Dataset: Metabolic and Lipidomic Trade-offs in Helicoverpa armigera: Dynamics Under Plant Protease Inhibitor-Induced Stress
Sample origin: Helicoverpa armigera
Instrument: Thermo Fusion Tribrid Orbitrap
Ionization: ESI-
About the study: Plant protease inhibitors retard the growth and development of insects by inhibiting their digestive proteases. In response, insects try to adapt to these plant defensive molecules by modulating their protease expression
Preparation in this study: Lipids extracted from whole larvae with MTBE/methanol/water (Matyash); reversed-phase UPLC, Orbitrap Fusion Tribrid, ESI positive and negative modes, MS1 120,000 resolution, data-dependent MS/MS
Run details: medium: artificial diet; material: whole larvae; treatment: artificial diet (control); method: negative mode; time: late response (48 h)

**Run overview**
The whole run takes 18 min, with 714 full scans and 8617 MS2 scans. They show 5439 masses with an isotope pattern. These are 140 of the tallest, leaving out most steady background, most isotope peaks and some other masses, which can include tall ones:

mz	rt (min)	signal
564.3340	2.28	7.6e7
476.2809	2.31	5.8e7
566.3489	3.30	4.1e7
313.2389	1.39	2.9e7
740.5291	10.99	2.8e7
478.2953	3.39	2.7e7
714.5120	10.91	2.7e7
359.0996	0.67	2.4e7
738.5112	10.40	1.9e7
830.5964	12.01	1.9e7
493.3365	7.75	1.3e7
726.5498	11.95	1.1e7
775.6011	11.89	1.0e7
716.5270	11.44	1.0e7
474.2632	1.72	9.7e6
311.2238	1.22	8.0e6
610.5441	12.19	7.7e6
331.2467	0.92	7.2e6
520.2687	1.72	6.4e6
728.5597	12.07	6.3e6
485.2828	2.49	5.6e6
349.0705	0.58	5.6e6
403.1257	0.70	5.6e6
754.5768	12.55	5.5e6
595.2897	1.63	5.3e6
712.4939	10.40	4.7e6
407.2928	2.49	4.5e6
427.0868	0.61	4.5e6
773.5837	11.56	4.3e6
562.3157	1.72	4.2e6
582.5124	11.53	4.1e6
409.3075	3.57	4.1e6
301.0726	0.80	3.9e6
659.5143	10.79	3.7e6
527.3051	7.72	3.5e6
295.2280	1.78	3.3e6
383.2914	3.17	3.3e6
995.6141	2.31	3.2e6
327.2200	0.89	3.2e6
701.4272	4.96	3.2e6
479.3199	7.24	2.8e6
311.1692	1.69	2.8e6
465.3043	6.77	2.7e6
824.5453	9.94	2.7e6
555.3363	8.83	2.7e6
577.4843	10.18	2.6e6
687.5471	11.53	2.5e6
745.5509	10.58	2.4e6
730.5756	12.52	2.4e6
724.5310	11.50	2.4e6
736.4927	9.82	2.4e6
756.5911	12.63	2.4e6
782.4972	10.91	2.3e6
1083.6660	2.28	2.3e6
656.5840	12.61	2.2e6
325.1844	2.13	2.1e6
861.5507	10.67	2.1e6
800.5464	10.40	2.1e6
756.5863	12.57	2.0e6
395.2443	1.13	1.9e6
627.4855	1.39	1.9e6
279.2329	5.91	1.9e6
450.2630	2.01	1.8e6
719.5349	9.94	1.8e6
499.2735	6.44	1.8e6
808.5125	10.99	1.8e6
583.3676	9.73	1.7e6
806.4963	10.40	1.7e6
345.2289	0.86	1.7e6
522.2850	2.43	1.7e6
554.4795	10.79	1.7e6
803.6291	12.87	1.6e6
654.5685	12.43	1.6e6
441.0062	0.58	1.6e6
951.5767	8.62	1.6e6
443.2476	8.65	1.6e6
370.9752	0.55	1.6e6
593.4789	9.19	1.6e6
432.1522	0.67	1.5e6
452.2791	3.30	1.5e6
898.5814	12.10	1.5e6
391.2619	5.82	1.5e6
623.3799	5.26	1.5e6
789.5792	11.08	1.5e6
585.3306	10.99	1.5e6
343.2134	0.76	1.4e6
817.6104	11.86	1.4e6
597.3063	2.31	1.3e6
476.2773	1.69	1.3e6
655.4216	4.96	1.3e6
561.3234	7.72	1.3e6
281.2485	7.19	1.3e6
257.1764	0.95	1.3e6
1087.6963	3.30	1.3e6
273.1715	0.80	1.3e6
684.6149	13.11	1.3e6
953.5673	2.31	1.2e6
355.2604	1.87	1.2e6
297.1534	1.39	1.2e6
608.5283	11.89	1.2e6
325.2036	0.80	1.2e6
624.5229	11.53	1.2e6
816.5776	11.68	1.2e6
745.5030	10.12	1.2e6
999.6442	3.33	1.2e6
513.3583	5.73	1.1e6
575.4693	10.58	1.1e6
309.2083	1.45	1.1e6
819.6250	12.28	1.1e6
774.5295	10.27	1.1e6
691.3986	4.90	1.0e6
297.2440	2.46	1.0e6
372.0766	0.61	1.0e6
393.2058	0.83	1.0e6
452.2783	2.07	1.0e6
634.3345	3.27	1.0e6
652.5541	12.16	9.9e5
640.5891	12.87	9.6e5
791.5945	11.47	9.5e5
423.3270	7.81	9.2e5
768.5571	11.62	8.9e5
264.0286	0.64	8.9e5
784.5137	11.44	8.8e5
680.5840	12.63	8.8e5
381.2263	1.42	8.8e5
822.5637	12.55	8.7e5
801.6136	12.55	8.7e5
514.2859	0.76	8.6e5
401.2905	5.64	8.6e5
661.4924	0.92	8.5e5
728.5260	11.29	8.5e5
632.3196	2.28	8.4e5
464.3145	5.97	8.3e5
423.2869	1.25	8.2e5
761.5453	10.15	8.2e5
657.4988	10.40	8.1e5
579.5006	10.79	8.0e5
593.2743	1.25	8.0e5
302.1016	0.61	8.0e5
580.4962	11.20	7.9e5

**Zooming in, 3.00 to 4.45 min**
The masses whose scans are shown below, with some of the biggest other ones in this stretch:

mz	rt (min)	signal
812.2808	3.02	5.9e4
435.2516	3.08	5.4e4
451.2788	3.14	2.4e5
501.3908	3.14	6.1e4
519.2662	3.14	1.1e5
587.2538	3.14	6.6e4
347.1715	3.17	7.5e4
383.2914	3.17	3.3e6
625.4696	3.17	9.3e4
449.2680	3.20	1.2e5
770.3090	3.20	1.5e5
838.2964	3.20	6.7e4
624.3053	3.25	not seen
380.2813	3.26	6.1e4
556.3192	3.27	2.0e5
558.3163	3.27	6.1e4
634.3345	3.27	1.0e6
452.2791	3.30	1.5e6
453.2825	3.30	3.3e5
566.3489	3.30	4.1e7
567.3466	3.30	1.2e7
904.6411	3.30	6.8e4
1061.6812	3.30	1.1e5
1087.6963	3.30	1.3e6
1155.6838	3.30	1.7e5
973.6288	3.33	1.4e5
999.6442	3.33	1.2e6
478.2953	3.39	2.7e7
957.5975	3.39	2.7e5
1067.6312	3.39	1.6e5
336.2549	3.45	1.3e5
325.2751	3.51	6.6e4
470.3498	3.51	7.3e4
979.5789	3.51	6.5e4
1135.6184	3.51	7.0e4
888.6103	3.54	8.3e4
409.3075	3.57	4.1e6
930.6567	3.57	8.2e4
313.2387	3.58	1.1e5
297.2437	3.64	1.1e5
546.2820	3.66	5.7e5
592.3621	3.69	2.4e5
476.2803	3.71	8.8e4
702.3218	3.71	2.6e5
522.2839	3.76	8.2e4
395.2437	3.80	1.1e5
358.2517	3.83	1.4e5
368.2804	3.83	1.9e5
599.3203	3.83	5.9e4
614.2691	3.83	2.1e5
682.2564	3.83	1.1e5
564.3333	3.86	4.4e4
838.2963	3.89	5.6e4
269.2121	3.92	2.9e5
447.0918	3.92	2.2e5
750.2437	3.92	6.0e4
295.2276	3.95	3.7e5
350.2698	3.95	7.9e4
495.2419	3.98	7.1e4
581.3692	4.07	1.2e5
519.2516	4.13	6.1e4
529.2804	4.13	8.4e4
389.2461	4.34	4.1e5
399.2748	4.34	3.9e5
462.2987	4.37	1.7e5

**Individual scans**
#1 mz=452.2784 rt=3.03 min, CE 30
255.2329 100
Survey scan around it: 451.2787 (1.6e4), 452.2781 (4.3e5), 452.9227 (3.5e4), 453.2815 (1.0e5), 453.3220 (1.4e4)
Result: A weak lead: LPE 16:0, C21H44NO7P, [M-H]-.
Peak assignments:
- 255.2329: C16H31O2-

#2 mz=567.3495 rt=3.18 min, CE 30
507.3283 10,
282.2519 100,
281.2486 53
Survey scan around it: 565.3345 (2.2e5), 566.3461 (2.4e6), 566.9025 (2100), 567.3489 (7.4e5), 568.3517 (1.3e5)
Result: Ion formula probably C27H53NO9P-. What was isolated is the M+1 isotope of that ion.

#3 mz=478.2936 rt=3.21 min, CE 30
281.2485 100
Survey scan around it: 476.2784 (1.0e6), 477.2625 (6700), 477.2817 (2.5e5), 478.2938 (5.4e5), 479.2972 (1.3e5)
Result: Likely the lipid LPE 18:1 (C23H46NO7P, [M-H]-).
Peak assignments:
- 281.2485: C18H33O2-

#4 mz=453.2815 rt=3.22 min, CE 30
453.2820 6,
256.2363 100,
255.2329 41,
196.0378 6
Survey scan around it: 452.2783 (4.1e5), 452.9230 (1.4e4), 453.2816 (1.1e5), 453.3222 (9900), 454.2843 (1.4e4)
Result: The ion is C21H43NO7P-. What was isolated is the M+1 isotope of that ion.

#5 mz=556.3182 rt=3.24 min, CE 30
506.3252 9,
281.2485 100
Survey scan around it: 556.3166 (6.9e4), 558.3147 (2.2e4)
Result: [M+Cl]- of LPC 18:1, C26H52NO7P.
Peak assignments:
- 281.2485: C18H33O2-

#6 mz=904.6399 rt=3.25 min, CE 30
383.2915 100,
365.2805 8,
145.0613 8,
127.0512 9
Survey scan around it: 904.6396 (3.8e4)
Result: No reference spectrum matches. No formula scored well.

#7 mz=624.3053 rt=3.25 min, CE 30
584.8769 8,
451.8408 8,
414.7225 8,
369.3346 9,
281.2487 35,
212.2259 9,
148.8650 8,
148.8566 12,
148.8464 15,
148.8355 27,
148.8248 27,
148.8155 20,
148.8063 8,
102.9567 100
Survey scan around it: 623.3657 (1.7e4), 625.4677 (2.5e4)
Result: Ion formula probably C27H53ClNNaO9P-. Another ion of the same compound would help confirm this.
Peak assignments:
- 281.2487: C18H33O2-

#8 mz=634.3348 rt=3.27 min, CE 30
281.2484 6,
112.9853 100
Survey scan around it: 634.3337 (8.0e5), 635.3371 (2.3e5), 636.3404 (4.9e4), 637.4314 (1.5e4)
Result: Appears at about the same time as scan 5, and together they fit one molecule, C26H52NO7P, as [M+Cl]- there and [M+CF3COO]- here. From this scan alone: The ion is C28H54NNaO11P-. Another ion of the same compound would help confirm this.
Peak assignments:
- 281.2484: C18H33O2-
- 112.9853: C2H2NaO4-

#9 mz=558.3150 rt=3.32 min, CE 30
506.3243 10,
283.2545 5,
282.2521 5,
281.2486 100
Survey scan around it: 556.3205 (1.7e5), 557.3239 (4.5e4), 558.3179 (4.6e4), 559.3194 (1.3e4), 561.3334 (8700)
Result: Likely the lipid LPC 18:1 (C26H52NO7P, [M+Cl]-). What was isolated is the M+2 isotope of that ion.

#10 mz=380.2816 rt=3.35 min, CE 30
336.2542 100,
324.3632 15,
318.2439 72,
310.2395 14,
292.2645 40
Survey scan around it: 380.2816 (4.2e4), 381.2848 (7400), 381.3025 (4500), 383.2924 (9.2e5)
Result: The ion is C22H38NO4-.
Peak assignments:
- 336.2542: C20H34NO3- (loss of C2H4O)
- 318.2439: C20H32NO2- (loss of C2H6O2)
- 310.2395: C18H32NO3- (loss of C4H6O)
- 292.2645: C19H34NO- (loss of C3H4O3)

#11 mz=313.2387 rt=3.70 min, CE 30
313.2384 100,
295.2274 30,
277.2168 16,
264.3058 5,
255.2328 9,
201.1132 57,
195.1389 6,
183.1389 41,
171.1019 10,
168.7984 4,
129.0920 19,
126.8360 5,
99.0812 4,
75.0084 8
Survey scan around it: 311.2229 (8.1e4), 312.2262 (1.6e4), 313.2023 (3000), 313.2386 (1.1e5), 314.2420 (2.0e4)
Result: Likely formula C18H34O4 ([M-H]-, ion C18H33O4-).
Peak assignments:
- 313.2384: precursor
- 295.2274: C18H31O3- (loss of H2O)
- 277.2168: C18H29O2- (loss of 2 H2O)
- 255.2328: C16H31O2- (loss of C2H2O2)
- 201.1132: C10H17O4-
- 195.1389: C12H19O2-
- 183.1389: C11H19O2-
- 171.1019: C9H15O3-
- 129.0920: C7H13O2-
- 99.0812: C6H11O-
- 75.0084: C2H3O3-

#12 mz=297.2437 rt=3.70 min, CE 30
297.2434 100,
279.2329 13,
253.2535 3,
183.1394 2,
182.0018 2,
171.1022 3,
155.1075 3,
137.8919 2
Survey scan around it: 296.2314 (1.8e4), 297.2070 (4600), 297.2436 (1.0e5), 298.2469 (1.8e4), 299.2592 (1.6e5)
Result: The ion is C18H33O3-. Likely class: Fatty Acyls.
Peak assignments:
- 297.2434: precursor
- 279.2329: C18H31O2- (loss of H2O)
- 253.2535: C17H33O- (loss of CO2)
- 183.1394: C11H19O2-
- 171.1022: C9H15O3-
- 155.1075: C9H15O2-

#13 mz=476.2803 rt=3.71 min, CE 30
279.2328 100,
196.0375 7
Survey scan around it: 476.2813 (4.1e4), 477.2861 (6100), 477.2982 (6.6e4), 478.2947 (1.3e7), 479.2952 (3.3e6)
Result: Lipid: LPE 18:2 (C23H44NO7P, [M-H]-).
Peak assignments:
- 279.2328: C18H31O2-
- 196.0375: C5H11NO5P-

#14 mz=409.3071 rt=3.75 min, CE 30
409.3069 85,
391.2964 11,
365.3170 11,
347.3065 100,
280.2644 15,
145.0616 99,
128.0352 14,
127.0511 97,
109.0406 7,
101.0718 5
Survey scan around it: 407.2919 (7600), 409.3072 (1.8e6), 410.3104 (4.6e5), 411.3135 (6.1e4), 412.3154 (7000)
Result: The ion is C23H41N2O4-.
Peak assignments:
- 409.3069: precursor
- 391.2964: C23H39N2O3- (loss of H2O)
- 365.3170: C22H41N2O2- (loss of CO2)
- 347.3065: C22H39N2O- (loss of CH2O3)
- 280.2644: C18H34NO-
- 145.0616: C5H9N2O3-
- 128.0352: C5H6NO3-
- 127.0511: C5H7N2O2-
- 109.0406: C5H5N2O-
- 101.0718: C4H9N2O-

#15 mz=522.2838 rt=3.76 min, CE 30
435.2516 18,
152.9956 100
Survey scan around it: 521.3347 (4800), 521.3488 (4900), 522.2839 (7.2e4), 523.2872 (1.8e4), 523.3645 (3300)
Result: The ion is C24H45NO9P-. Likely class: Glycerophospholipids.
Peak assignments:
- 435.2516: C21H40O7P- (loss of C3H5NO2)
- 152.9956: C3H6O5P-

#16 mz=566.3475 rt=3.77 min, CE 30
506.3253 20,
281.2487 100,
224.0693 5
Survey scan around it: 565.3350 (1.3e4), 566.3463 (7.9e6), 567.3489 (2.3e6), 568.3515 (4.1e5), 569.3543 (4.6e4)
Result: This mass peaks at the same time as that of scan 5, and the two masses fit one molecule, C26H52NO7P, as [M+Cl]- there and [M+HCOO]- here. The ion is then C27H53NO9P-.
Peak assignments:
- 506.3253: C25H49NO7P- (loss of C2H4O2)
- 281.2487: C18H33O2-
- 224.0693: C7H15NO5P-

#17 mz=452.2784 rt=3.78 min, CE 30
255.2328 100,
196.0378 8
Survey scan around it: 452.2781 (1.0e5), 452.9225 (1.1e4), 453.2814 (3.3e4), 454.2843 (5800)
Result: Level 3: LPE 16:0 | C21H44NO7P | [M-H]-. The spectrum gives chain length, not branching or attachment site.
Peak assignments:
- 255.2328: C16H31O2-
- 196.0378: C5H11NO5P-

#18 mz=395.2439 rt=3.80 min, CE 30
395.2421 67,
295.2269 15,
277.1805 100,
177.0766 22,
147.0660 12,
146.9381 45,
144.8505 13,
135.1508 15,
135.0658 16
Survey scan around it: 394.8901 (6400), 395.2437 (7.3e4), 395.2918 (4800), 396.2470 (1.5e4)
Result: Likely formula C22H36O6 ([M-H]-, ion C22H35O6-).
Peak assignments:
- 395.2421: precursor
- 295.2269: C18H31O3-
- 277.1805: C17H25O3-
- 177.0766: C7H13O5-
- 147.0660: C6H11O4-
- 135.0658: C5H11O4-
Structure candidates for C22H36O6 [M-H]-, most likely first:
- CC(C)(C)c1cc(CCC(=O)OCC(CO)(CO)CO)cc(C(C)(C)C)c1O: 48%
- CCCCc1cc(CCC(=O)OCC(CO)(CO)CO)cc(CCCC)c1O: 4%
- not listed: 48%

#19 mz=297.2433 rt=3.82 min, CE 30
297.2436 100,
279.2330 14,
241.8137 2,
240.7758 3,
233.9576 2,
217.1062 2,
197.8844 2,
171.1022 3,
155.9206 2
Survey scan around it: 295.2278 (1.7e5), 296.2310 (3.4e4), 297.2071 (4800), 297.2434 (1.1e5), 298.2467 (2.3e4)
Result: The ion is C18H33O3-.
Peak assignments:
- 297.2436: precursor
- 279.2330: C18H31O2- (loss of H2O)
- 171.1022: C9H15O3-

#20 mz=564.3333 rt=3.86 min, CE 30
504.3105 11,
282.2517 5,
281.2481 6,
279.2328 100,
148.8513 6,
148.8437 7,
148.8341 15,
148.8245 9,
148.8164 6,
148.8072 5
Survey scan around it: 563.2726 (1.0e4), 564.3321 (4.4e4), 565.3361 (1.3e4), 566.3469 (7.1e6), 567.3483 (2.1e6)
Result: Level 3: LPC 18:2 | C26H50NO7P | [M+HCOO]-.
Peak assignments:
- 504.3105: C25H47NO7P- (loss of C2H4O2)
- 281.2481: C18H33O2-
- 279.2328: C18H31O2-

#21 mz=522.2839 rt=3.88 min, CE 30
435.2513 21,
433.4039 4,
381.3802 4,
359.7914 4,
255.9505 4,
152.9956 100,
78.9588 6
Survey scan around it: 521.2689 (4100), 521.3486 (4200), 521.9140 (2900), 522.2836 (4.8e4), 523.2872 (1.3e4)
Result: The ion is C24H45NO9P-. Another ion of the same compound would help confirm this.
Peak assignments:
- 435.2513: C21H40O7P- (loss of C3H5NO2)
- 152.9956: C3H6O5P-
- 78.9588: O3P-

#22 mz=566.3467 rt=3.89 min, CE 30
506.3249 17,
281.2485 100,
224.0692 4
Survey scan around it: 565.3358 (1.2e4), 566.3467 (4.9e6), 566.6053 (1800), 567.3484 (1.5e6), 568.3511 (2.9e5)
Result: This mass peaks at the same time as that of scan 5, and the two masses fit one molecule, C26H52NO7P, as [M+Cl]- there and [M+HCOO]- here. So this ion is probably C27H53NO9P-.
Peak assignments:
- 506.3249: C25H49NO7P- (loss of C2H4O2)
- 281.2485: C18H33O2-
- 224.0692: C7H15NO5P-

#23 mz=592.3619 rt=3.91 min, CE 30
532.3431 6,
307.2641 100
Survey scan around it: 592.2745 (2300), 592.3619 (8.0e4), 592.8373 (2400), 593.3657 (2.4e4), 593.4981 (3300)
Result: Lipid: LPC 20:2 (C28H54NO7P, [M+HCOO]-).
Peak assignments:
- 532.3431: C27H51NO7P- (loss of C2H4O2)
- 307.2641: C20H35O2-

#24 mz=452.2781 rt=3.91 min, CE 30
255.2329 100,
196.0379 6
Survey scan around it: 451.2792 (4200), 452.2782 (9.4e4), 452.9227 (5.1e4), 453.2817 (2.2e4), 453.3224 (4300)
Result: [M-H]- of LPE 16:0, C21H44NO7P (rule-based lipid annotation).
Peak assignments:
- 255.2329: C16H31O2-
- 196.0379: C5H11NO5P-

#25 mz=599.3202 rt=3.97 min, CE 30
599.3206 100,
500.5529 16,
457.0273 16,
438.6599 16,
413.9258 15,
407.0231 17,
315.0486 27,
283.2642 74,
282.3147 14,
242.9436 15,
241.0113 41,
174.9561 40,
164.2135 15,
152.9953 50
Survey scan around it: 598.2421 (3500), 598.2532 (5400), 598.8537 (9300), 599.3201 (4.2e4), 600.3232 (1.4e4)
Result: [M-H]- of LPI 18:0, C27H53O12P (rule-based lipid annotation). Branching and the place of the chain on the backbone are not determined.
Peak assignments:
- 599.3206: precursor
- 315.0486: C9H16O10P-
- 283.2642: C18H35O2-
- 241.0113: C6H10O8P-
- 152.9953: C3H6O5P-

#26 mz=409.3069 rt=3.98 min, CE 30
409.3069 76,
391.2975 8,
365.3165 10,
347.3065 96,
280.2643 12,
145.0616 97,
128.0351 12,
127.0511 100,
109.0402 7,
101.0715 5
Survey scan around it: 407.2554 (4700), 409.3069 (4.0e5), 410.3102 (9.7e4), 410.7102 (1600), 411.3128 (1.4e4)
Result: The ion is C23H41N2O4-. Likely class: Carboxylic acids and derivatives.
Peak assignments:
- 409.3069: precursor
- 391.2975: C23H39N2O3- (loss of H2O)
- 365.3165: C22H41N2O2- (loss of CO2)
- 347.3065: C22H39N2O- (loss of CH2O3)
- 280.2643: C18H34NO-
- 145.0616: C5H9N2O3-
- 128.0351: C5H6NO3-
- 127.0511: C5H7N2O2-
- 109.0402: C5H5N2O-
- 101.0715: C4H9N2O-

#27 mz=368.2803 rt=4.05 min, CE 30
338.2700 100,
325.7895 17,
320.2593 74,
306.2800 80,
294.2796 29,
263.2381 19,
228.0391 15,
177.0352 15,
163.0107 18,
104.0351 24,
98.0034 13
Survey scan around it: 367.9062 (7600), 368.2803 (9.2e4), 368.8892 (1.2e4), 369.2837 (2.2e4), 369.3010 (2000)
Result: Likely formula C21H39NO4 ([M-H]-, ion C21H38NO4-).
Peak assignments:
- 338.2700: C20H36NO3- (loss of CH2O)
- 320.2593: C20H34NO2- (loss of CH4O2)
- 306.2800: C20H36NO- (loss of CH2O3)
- 294.2796: C19H36NO- (loss of C2H2O3)
- 263.2381: C18H31O-
- 104.0351: C3H6NO3-

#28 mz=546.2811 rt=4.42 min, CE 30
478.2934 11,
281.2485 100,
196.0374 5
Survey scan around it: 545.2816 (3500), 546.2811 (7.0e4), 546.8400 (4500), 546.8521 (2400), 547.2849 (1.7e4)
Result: A weak lead: LPE 18:1, C23H46NO7P, [M-H+HCOONa]-. Another ion of the same compound would help confirm this.
Peak assignments:
- 281.2485: C18H33O2-

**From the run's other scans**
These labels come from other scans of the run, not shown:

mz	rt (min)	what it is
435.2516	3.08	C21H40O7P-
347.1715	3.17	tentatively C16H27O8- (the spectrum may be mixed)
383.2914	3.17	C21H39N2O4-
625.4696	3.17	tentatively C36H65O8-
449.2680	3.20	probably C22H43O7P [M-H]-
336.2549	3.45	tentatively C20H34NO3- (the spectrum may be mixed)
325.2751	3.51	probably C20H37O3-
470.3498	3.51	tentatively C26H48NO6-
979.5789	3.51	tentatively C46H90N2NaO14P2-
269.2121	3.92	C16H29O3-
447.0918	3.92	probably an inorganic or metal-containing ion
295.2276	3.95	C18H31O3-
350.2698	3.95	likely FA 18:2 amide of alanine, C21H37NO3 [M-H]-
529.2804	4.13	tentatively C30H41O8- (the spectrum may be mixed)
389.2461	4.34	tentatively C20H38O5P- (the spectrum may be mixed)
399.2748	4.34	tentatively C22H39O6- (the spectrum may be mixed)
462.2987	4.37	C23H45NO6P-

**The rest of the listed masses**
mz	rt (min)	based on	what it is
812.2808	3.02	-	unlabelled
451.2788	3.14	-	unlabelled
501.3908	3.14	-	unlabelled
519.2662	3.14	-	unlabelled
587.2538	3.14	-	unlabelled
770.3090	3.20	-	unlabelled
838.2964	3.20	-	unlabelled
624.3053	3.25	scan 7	tentatively C27H53ClNNaO9P- (not in the survey scan, so doubtful)
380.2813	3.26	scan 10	C22H38NO4-
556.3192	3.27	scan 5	LPC 18:1, C26H52NO7P [M+Cl]-
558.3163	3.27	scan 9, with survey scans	probably an isotope peak of 556.3192
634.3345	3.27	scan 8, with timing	probably C28H54NNaO11P-, though it may just be [M+CF3COO]- of the molecule that gives 556.3192 (LPC 18:1)
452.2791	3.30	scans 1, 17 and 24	LPE 16:0, C21H44NO7P [M-H]-
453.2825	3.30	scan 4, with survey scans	probably an isotope peak of 452.2791
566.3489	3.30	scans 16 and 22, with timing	probably [M+HCOO]- of the molecule that gives 556.3192 (LPC 18:1)
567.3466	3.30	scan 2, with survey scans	probably an isotope peak of 566.3489
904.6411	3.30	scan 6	unlabelled
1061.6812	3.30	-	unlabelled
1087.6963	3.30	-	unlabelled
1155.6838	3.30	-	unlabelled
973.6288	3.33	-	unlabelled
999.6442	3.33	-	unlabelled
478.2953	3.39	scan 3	likely LPE 18:1, C23H46NO7P [M-H]-
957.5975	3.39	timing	probably [2M-H]- of the molecule that gives 478.2953 (likely LPE 18:1)
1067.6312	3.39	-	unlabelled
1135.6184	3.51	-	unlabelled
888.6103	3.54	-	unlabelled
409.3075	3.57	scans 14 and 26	C23H41N2O4-
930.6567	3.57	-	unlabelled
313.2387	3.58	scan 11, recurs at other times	probably C18H34O4 [M-H]- (perhaps background, or a peak's tail)
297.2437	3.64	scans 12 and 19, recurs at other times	C18H33O3- (perhaps background, or a peak's tail)
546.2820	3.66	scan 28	tentatively LPE 18:1, C23H46NO7P [M-H+HCOONa]-
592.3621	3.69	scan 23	LPC 20:2, C28H54NO7P [M+HCOO]-
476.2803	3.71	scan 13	LPE 18:2, C23H44NO7P [M-H]-
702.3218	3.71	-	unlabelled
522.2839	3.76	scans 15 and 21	C24H45NO9P-
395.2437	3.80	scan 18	probably C22H36O6 [M-H]-
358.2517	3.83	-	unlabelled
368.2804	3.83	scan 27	probably C21H39NO4 [M-H]-
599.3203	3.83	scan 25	LPI 18:0, C27H53O12P [M-H]-
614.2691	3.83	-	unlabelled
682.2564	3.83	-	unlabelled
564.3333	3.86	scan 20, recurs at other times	LPC 18:2, C26H50NO7P [M+HCOO]- (perhaps background, or a peak's tail)
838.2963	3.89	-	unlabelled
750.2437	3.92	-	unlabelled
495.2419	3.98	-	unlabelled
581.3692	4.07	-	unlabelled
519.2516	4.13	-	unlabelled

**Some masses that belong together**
- At 3.27 min, 2 masses probably come from one molecule, LPC 18:1 (C26H52NO7P): 556.3192 [M+Cl]- and 566.3489 [M+HCOO]-.
- At 3.39 min, 2 masses probably come from one molecule, likely LPE 18:1 (C23H46NO7P): 478.2953 [M-H]- and 957.5975 [2M-H]-.